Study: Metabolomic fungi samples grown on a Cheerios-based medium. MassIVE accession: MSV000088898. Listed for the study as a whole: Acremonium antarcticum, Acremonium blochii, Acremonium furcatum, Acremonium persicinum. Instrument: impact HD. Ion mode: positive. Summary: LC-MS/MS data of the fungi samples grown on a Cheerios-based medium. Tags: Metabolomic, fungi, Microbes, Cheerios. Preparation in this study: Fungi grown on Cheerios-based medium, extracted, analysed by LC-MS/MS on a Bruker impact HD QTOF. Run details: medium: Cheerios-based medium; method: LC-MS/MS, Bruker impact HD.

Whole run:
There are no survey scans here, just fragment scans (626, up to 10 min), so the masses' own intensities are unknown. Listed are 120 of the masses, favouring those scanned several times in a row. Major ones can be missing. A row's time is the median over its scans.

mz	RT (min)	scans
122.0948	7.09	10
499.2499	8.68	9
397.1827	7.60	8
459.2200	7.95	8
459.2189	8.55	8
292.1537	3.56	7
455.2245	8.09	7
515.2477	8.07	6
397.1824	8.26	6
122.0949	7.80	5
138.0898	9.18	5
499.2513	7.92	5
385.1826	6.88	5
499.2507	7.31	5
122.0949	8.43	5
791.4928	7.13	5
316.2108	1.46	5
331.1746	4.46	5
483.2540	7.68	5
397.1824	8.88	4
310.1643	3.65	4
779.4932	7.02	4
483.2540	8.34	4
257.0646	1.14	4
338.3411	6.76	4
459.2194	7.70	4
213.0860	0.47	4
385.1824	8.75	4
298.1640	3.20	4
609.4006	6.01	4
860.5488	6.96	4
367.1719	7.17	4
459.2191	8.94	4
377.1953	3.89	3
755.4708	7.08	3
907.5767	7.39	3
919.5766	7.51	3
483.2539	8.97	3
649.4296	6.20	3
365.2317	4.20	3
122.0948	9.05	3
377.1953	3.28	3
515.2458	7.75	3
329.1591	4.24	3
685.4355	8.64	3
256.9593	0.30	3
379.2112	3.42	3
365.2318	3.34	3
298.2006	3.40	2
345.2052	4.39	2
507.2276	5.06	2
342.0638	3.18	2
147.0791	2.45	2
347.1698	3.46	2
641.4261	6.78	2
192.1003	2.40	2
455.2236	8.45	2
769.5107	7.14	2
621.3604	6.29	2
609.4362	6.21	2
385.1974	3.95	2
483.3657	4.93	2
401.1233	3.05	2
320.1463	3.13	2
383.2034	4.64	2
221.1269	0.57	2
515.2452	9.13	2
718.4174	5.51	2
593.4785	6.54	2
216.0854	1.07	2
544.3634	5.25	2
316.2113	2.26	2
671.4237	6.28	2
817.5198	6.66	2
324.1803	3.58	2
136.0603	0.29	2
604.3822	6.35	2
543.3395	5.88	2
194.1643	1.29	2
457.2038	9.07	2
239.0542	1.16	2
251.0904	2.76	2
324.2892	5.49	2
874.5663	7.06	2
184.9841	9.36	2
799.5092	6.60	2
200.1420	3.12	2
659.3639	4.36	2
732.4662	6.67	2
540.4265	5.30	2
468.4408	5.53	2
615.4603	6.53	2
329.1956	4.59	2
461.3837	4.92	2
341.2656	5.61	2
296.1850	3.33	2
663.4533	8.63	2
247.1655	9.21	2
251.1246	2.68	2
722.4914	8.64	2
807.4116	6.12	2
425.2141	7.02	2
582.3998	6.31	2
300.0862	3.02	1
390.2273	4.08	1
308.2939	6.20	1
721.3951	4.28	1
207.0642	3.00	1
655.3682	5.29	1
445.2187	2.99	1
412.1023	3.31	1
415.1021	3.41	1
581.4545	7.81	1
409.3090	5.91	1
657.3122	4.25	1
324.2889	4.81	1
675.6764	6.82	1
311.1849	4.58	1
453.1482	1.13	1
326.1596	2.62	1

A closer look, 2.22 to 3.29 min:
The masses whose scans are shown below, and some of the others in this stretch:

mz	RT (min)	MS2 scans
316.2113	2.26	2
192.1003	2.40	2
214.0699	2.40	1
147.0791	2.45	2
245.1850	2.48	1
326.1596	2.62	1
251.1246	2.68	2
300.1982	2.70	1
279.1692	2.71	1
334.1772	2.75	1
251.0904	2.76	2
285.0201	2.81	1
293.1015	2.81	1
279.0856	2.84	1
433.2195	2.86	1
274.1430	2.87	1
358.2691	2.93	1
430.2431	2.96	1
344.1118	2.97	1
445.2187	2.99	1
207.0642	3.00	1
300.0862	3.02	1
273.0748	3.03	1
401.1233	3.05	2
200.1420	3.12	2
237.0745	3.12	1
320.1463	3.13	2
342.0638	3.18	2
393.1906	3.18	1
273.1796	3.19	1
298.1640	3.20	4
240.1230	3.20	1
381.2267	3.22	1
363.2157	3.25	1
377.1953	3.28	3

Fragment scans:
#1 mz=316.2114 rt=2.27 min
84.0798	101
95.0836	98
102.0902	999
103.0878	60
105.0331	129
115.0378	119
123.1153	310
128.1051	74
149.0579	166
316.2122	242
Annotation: Likely formula C16H29NO5 ([M+H]+, ion C16H30NO5+). Class: Fatty Acyls.
Ranked candidates for C16H29NO5 [M+H]+: COC(=O)CCC(=O)OCCN1C(C)(C)CC(O)CC1(C)C (0.21); COC(=O)CCC(=O)OC1CC(C)(C)N(CCO)C(C)(C)C1 (in silico) (0.06); none of these (0.73)
Annotated peaks: m/z 316.2122 precursor; m/z 149.0579 C9H9O2+; m/z 128.1051 C7H14NO+; m/z 123.1153 C9H15+; m/z 115.0378 C5H7O3+; m/z 105.0331 C7H5O+; m/z 102.0902 C5H12NO+; m/z 84.0798 C5H10N+

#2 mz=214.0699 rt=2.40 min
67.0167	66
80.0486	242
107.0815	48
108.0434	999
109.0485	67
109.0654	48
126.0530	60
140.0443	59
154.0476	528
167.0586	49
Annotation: Tentative composition C9H12NO5+.
Annotated peaks: m/z 154.0476 C7H8NO3+; m/z 126.0530 C6H8NO2+; m/z 108.0434 C6H6NO+; m/z 80.0486 C5H6N+; m/z 67.0167 C4H3O+

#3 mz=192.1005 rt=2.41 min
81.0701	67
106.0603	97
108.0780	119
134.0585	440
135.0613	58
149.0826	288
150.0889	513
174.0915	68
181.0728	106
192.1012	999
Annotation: Tentative composition C11H14NO2+. A better scan would help confirm this.

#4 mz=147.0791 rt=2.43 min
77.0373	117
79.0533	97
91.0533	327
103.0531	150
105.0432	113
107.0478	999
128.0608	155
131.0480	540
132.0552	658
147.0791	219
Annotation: Likely formula C10H10O ([M+H]+, ion C10H11O+).
Ranked candidates for C10H10O [M+H]+: 4-Phenyl-3-buten-2-one, CC(=O)C=Cc1ccccc1 (0.13); none of these (0.87)
Annotated peaks: m/z 147.0791 precursor; m/z 132.0552 C9H8O+•; m/z 131.0480 C9H7O+; m/z 128.0608 C10H8+•; m/z 107.0478 C7H7O+; m/z 103.0531 C8H7+; m/z 91.0533 C7H7+; m/z 79.0533 C6H7+; m/z 77.0373 C6H5+

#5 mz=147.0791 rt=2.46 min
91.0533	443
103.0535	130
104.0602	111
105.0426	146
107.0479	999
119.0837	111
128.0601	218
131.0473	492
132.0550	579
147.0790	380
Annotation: Likely formula C10H10O ([M+H]+, ion C10H11O+).
Ranked candidates for C10H10O [M+H]+: 4-Phenyl-3-buten-2-one, CC(=O)C=Cc1ccccc1 (0.13); none of these (0.87)
Annotated peaks: m/z 147.0790 precursor; m/z 132.0550 C9H8O+•; m/z 131.0473 C9H7O+; m/z 128.0601 C10H8+•; m/z 119.0837 C9H11+; m/z 107.0479 C7H7O+; m/z 104.0602 C8H8+•; m/z 103.0535 C8H7+; m/z 91.0533 C7H7+

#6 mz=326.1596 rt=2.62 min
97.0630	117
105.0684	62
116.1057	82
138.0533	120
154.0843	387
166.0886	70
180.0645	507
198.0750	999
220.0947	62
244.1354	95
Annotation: Tentative composition C16H24NO6+.
Annotated peaks: m/z 220.0947 C12H14NO3+; m/z 198.0750 C9H12NO4+; m/z 180.0645 C9H10NO3+; m/z 154.0843 C8H12NO2+; m/z 138.0533 C7H8NO2+; m/z 116.1057 C6H14NO+; m/z 105.0684 C8H9+; m/z 97.0630 C6H9O+

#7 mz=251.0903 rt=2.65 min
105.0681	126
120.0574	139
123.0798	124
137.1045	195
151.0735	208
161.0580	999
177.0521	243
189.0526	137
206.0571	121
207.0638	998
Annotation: Likely formula C13H14O5 ([M+H]+, ion C13H15O5+).
Annotated peaks: m/z 207.0638 C11H11O4+; m/z 189.0526 C11H9O3+; m/z 177.0521 C10H9O3+; m/z 161.0580 C10H9O2+; m/z 151.0735 C9H11O2+; m/z 105.0681 C8H9+

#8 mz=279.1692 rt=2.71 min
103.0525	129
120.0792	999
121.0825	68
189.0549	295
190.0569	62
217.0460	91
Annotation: Tentatively 2-[[(2S)-2-amino-3-phenylpropanoyl]amino]hexanoic acid, CCCCC(NC(=O)C(N)Cc1ccccc1)C(=O)O or a related isomer (C15H22N2O3, [M+H]+). Class: Carboxylic acids and derivatives. A better scan would help confirm this.
Annotated peaks: m/z 120.0792 C8H10N+; m/z 103.0525 C8H7+

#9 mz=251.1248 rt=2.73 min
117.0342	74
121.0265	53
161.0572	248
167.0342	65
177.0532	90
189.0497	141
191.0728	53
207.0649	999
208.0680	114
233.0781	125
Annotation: The ion is C12H20NaO4+. This ion alone may not settle the call. Much of the strong signal is not assigned to this ion.

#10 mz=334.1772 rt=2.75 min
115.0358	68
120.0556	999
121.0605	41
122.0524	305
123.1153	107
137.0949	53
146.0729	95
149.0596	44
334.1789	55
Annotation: Fragments with one fitting formula: 137.0949 C9H13O+, 123.1153 C9H15+.

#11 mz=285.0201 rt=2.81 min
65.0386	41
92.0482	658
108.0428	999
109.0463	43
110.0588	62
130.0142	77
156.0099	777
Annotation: Neutral formula C10H9ClN4O2S ([M+H]+); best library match Sulfachloropyridazine, SMILES Nc1ccc(S(=O)(=O)Nc2ccc(Cl)nn2)cc1. Compound class: Benzene and substituted derivatives.
Annotated peaks: m/z 156.0099 C6H6NO2S+ from *S(=O)(=O)c1ccc(N)cc1; m/z 110.0588 C6H8NO+; m/z 108.0428 C6H6NO+; m/z 92.0482 C6H6N+ from *c1ccc(N)cc1; m/z 65.0386 C5H5+

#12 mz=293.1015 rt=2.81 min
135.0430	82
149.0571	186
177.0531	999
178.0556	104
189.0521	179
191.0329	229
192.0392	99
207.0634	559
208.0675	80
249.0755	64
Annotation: Likely formula C15H16O6 ([M+H]+, ion C15H17O6+). Class: Isocoumarins and derivatives.
Ranked candidates for C15H16O6 [M+H]+: COc1cc(O)c2c(=O)oc(CC(=O)CC(C)O)cc2c1 (in silico) (0.07); Peneciraistin D, Cc1c(O)cc2cc(CC(=O)CC(C)O)oc(=O)c2c1O (0.06); none of these (0.87)
Annotated peaks: m/z 207.0634 C11H11O4+; m/z 191.0329 C10H7O4+; m/z 189.0521 C11H9O3+; m/z 177.0531 C10H9O3+; m/z 135.0430 C8H7O2+

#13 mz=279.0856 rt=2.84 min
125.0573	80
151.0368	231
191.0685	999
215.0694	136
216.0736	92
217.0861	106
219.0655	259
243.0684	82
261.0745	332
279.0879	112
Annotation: Likely formula C14H14O6 ([M+H]+, ion C14H15O6+). A better scan would help confirm this.
Annotated peaks: m/z 191.0685 C11H11O3+; m/z 151.0368 C8H7O3+

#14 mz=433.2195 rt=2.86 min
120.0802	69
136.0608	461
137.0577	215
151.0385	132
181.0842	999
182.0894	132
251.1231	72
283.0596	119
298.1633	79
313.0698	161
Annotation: Fragments with one fitting formula: 120.0802 C8H10N+.

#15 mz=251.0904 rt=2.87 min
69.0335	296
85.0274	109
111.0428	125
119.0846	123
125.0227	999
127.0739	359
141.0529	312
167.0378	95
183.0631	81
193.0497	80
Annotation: Tentative composition C13H15O5+.
Annotated peaks: m/z 183.0631 C9H11O4+; m/z 141.0529 C7H9O3+; m/z 127.0739 C7H11O2+; m/z 125.0227 C6H5O3+; m/z 119.0846 C9H11+; m/z 111.0428 C6H7O2+; m/z 85.0274 C4H5O2+; m/z 69.0335 C4H5O+

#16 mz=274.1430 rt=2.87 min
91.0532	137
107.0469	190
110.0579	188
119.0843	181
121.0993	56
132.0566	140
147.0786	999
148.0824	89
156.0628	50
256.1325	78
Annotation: The ion is C16H20NO3+.
Annotated peaks: m/z 147.0786 C10H11O+; m/z 132.0566 C9H8O+•; m/z 121.0993 C9H13+; m/z 119.0843 C9H11+; m/z 91.0532 C7H7+

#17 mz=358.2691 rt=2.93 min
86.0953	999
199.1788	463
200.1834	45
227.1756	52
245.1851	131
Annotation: Likely formula C18H35N3O4 ([M+H]+, ion C18H36N3O4+).
Ranked candidates for C18H35N3O4 [M+H]+: Leu-leu-leu, CC(C)CC(N)C(=O)NC(CC(C)C)C(=O)NC(CC(C)C)C(=O)O (0.15); Ile-Ile-Ile, CCC(C)C(N)C(=O)NC(C(=O)NC(C(=O)O)C(C)CC)C(C)CC (0.04); none of these (0.81)
Annotated peaks: m/z 199.1788 C11H23N2O+; m/z 86.0953 C5H12N+

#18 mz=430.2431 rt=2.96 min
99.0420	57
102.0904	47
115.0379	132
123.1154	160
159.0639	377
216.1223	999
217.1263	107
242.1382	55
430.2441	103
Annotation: The ion is C21H36NO8+.

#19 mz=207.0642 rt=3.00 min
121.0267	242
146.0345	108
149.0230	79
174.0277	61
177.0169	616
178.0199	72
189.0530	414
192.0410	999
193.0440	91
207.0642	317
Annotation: Likely formula C11H10O4 ([M+H]+, ion C11H11O4+).
Annotated peaks: m/z 207.0642 precursor; m/z 189.0530 C11H9O3+; m/z 177.0169 C9H5O4+; m/z 146.0345 C9H6O2+•; m/z 121.0267 C7H5O2+

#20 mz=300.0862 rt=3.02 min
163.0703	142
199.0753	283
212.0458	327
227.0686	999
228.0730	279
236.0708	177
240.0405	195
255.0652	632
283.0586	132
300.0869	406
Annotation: Tentative composition C16H14NO5+.

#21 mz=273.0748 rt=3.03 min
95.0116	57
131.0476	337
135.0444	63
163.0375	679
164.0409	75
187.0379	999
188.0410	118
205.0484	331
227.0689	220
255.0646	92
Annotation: Likely formula C15H12O5 ([M+H]+, ion C15H13O5+). A better scan would help confirm this.
Ranked candidates for C15H12O5 [M+H]+: Griseoxanthone C, COc1cc(O)c2c(=O)c3c(C)cc(O)cc3oc2c1 (0.15); Rubrofusarin, COc1cc(O)c2c(O)c3c(=O)cc(C)oc3cc2c1 (0.03); none of these (0.82)
Annotated peaks: m/z 227.0689 C14H11O3+; m/z 205.0484 C11H9O4+; m/z 187.0379 C11H7O3+; m/z 163.0375 C9H7O3+; m/z 131.0476 C9H7O+; m/z 95.0116 C5H3O2+

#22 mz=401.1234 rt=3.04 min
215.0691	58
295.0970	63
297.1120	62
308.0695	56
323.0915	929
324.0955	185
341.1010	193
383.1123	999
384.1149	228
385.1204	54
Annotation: Losses from the precursor: C2H4O2 to 341.1010. Candidate ion formulas, none certain: C19H18FN4O5+ 0.23.

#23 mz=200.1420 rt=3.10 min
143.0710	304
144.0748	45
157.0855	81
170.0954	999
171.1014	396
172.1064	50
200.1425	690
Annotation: Tentative composition C14H18N+. Possibly formed in the source.
Annotated peaks: m/z 200.1425 precursor; m/z 170.0954 C12H12N+; m/z 143.0710 C10H9N+•

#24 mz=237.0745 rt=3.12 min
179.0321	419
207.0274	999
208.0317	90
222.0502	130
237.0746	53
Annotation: Likely formula C12H12O5 ([M+H]+, ion C12H13O5+). Class: Coumarins and derivatives.
Ranked candidates for C12H12O5 [M+H]+: 5,7,8-Trimethoxycoumarin, COc1cc(OC)c2ccc(=O)oc2c1OC (0.25); 5,6,7-Trimethoxycoumarin, COc1cc2oc(=O)ccc2c(OC)c1OC (0.14); 5,6,7-trimethoxyisochromen-1-one, COc1cc2c(=O)occc2c(OC)c1OC (0.03); none of these (0.58)
Annotated peaks: m/z 237.0746 precursor; m/z 222.0502 C11H10O5+•; m/z 207.0274 C10H7O5+; m/z 179.0321 C9H7O4+

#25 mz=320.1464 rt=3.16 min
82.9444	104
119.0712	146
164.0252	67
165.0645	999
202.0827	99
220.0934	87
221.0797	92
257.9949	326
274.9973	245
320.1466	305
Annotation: The ion is C15H23NNaO5+. This ion alone may not settle the call.

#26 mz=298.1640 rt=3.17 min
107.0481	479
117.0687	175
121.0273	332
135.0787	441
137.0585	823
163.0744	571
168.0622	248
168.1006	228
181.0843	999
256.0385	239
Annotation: The ion is C15H24NO5+.
Annotated peaks: m/z 181.0843 C10H13O3+; m/z 168.1006 C9H14NO2+; m/z 163.0744 C10H11O2+; m/z 137.0585 C8H9O2+; m/z 135.0787 C9H11O+; m/z 121.0273 C7H5O2+; m/z 117.0687 C9H9+; m/z 107.0481 C7H7O+

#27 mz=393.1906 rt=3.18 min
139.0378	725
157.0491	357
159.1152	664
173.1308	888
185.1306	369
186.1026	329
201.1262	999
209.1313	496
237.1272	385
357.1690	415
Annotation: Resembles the [M+H]+ spectrum of 8-hydroxy-2,7,7,11,15-pentamethyl-5,12,16-trioxapentacyclo[9.8.0.0,.0,.0,]nonadec-13(18)-ene-3,17-dione (CC1CC2=C(CC3C(C)(CCC4(O)C(C)(C)C5OC5C(=O)C34C)O2)C(=O)O1, m/z 377.1959); the precursor differs by +O. That gives C21H28O7 ([M+H]+). Suggests an extra oxygen (hydroxylated or oxidized form). The scaffold is a hypothesis.
Annotated peaks: m/z 209.1313 C16H17+; m/z 201.1262 C14H17O+; m/z 186.1026 C13H14O+•; m/z 185.1306 C14H17+; m/z 173.1308 C13H17+; m/z 159.1152 C12H15+; m/z 139.0378 C7H7O3+

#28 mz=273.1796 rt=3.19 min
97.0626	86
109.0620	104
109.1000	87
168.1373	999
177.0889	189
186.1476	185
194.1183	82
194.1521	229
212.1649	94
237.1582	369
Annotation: Fragments with one fitting formula: 168.1373 C10H18NO+, 109.1000 C8H13+. Candidate ion formulas, none certain: C13H25N2O4+ 0.15.

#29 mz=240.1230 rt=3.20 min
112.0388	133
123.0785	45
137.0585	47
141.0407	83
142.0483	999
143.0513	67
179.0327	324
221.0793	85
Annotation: Candidate ion formulas, none certain: C12H18NO4+ 0.56. Under C12H18NO4+: fragments: 142.0483 C6H8NO3+, 137.0585 C8H9O2+, 112.0388 C5H6NO2+. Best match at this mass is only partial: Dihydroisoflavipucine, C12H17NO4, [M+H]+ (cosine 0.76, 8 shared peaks).

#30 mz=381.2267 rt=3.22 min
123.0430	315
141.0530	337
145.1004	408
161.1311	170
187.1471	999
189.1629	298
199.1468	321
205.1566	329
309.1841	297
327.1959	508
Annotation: Likely formula C21H32O6 ([M+H]+, ion C21H33O6+).
Ranked candidates for C21H32O6 [M+H]+: CC1CC(=O)C2=C(O1)OC1(C)CCC3(O)C(C)(C)C(O)CC(O)C3(C)C1C2 (0.22); CC1CC(=O)C2=C(O1)OC1(C)C(O)CC3C(C)(C)C(O)CC(O)C3(C)C1C2 (in silico) (0.06); none of these (0.72)
Annotated peaks: m/z 205.1566 C14H21O+; m/z 199.1468 C15H19+; m/z 189.1629 C14H21+; m/z 187.1471 C14H19+; m/z 161.1311 C12H17+; m/z 145.1004 C11H13+; m/z 141.0530 C7H9O3+

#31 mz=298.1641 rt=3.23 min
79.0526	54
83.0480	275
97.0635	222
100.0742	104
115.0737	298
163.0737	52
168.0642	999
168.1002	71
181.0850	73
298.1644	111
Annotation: Likely formula C15H23NO5 ([M+H]+, ion C15H24NO5+).
Annotated peaks: m/z 298.1644 precursor; m/z 181.0850 C10H13O3+; m/z 168.1002 C9H14NO2+; m/z 168.0642 C8H10NO3+; m/z 163.0737 C10H11O2+; m/z 115.0737 C6H11O2+; m/z 100.0742 C5H10NO+; m/z 97.0635 C6H9O+; m/z 83.0480 C5H7O+; m/z 79.0526 C6H7+

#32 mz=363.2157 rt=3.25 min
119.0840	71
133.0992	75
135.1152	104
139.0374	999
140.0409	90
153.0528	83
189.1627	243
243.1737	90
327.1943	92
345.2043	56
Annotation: Appears at about the same time as scan 30, and together they fit one molecule, C21H32O6, as [M+H]+ there and [M+H-H2O]+ here. That would make the ion C21H31O5+.
Annotated peaks: m/z 189.1627 C14H21+; m/z 153.0528 C8H9O3+; m/z 139.0374 C7H7O3+; m/z 135.1152 C10H15+; m/z 133.0992 C10H13+; m/z 119.0840 C9H11+

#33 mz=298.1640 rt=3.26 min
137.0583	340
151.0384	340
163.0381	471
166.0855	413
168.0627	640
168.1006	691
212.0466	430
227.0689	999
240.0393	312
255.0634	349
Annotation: Tentative composition C15H24NO5+.
Annotated peaks: m/z 168.1006 C9H14NO2+; m/z 166.0855 C9H12NO2+; m/z 163.0381 C9H7O3+; m/z 151.0384 C8H7O3+; m/z 137.0583 C8H9O2+

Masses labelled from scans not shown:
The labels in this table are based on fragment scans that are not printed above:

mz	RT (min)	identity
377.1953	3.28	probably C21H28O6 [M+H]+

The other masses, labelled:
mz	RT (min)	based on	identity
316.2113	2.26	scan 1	probably C16H29NO5 [M+H]+
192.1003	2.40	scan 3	tentatively C11H14NO2+
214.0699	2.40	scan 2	tentatively C9H12NO5+
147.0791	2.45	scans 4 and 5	probably C10H10O [M+H]+
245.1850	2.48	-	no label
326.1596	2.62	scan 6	tentatively C16H24NO6+
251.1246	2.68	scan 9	probably C12H20NaO4+ (the spectrum may be mixed)
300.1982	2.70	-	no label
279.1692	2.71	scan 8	tentatively 2-[[(2S)-2-amino-3-phenylpropanoyl]amino]hexanoic acid or an isomer, C15H22N2O3 [M+H]+
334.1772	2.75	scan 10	no label
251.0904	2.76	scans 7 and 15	probably C13H14O5 [M+H]+
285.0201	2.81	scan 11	putatively Sulfachloropyridazine, C10H9ClN4O2S [M+H]+, often an added standard
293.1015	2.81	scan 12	probably C15H16O6 [M+H]+
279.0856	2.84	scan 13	probably C14H14O6 [M+H]+
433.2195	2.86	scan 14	no label
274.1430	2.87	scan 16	C16H20NO3+
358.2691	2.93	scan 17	probably C18H35N3O4 [M+H]+
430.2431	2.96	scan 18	probably C21H36NO8+
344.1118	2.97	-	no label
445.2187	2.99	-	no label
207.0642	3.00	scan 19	probably C11H10O4 [M+H]+
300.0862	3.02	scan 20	tentatively C16H14NO5+
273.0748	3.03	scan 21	probably C15H12O5 [M+H]+
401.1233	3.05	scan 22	no label
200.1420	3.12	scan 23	tentatively C14H18N+
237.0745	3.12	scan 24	probably C12H12O5 [M+H]+
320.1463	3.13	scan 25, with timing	probably [M+Na]+ of the molecule that gives 298.1640 (C15H23NO5)
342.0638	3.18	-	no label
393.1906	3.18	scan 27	probably C21H28O7 [M+H]+
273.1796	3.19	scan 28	no label
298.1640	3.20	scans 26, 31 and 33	probably C15H23NO5 [M+H]+
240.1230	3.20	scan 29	no label
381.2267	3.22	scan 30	probably C21H32O6 [M+H]+
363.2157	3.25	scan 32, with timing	probably [M+H-H2O]+ of the molecule that gives 381.2267 (C21H32O6)

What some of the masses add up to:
- At 3.20 min, 2 masses probably come from one molecule, C15H23NO5: 298.1640 [M+H]+ and 320.1463 [M+Na]+.
- At 3.22 min, 2 masses probably come from one molecule, C21H32O6: 381.2267 [M+H]+ and 363.2157 [M+H-H2O]+.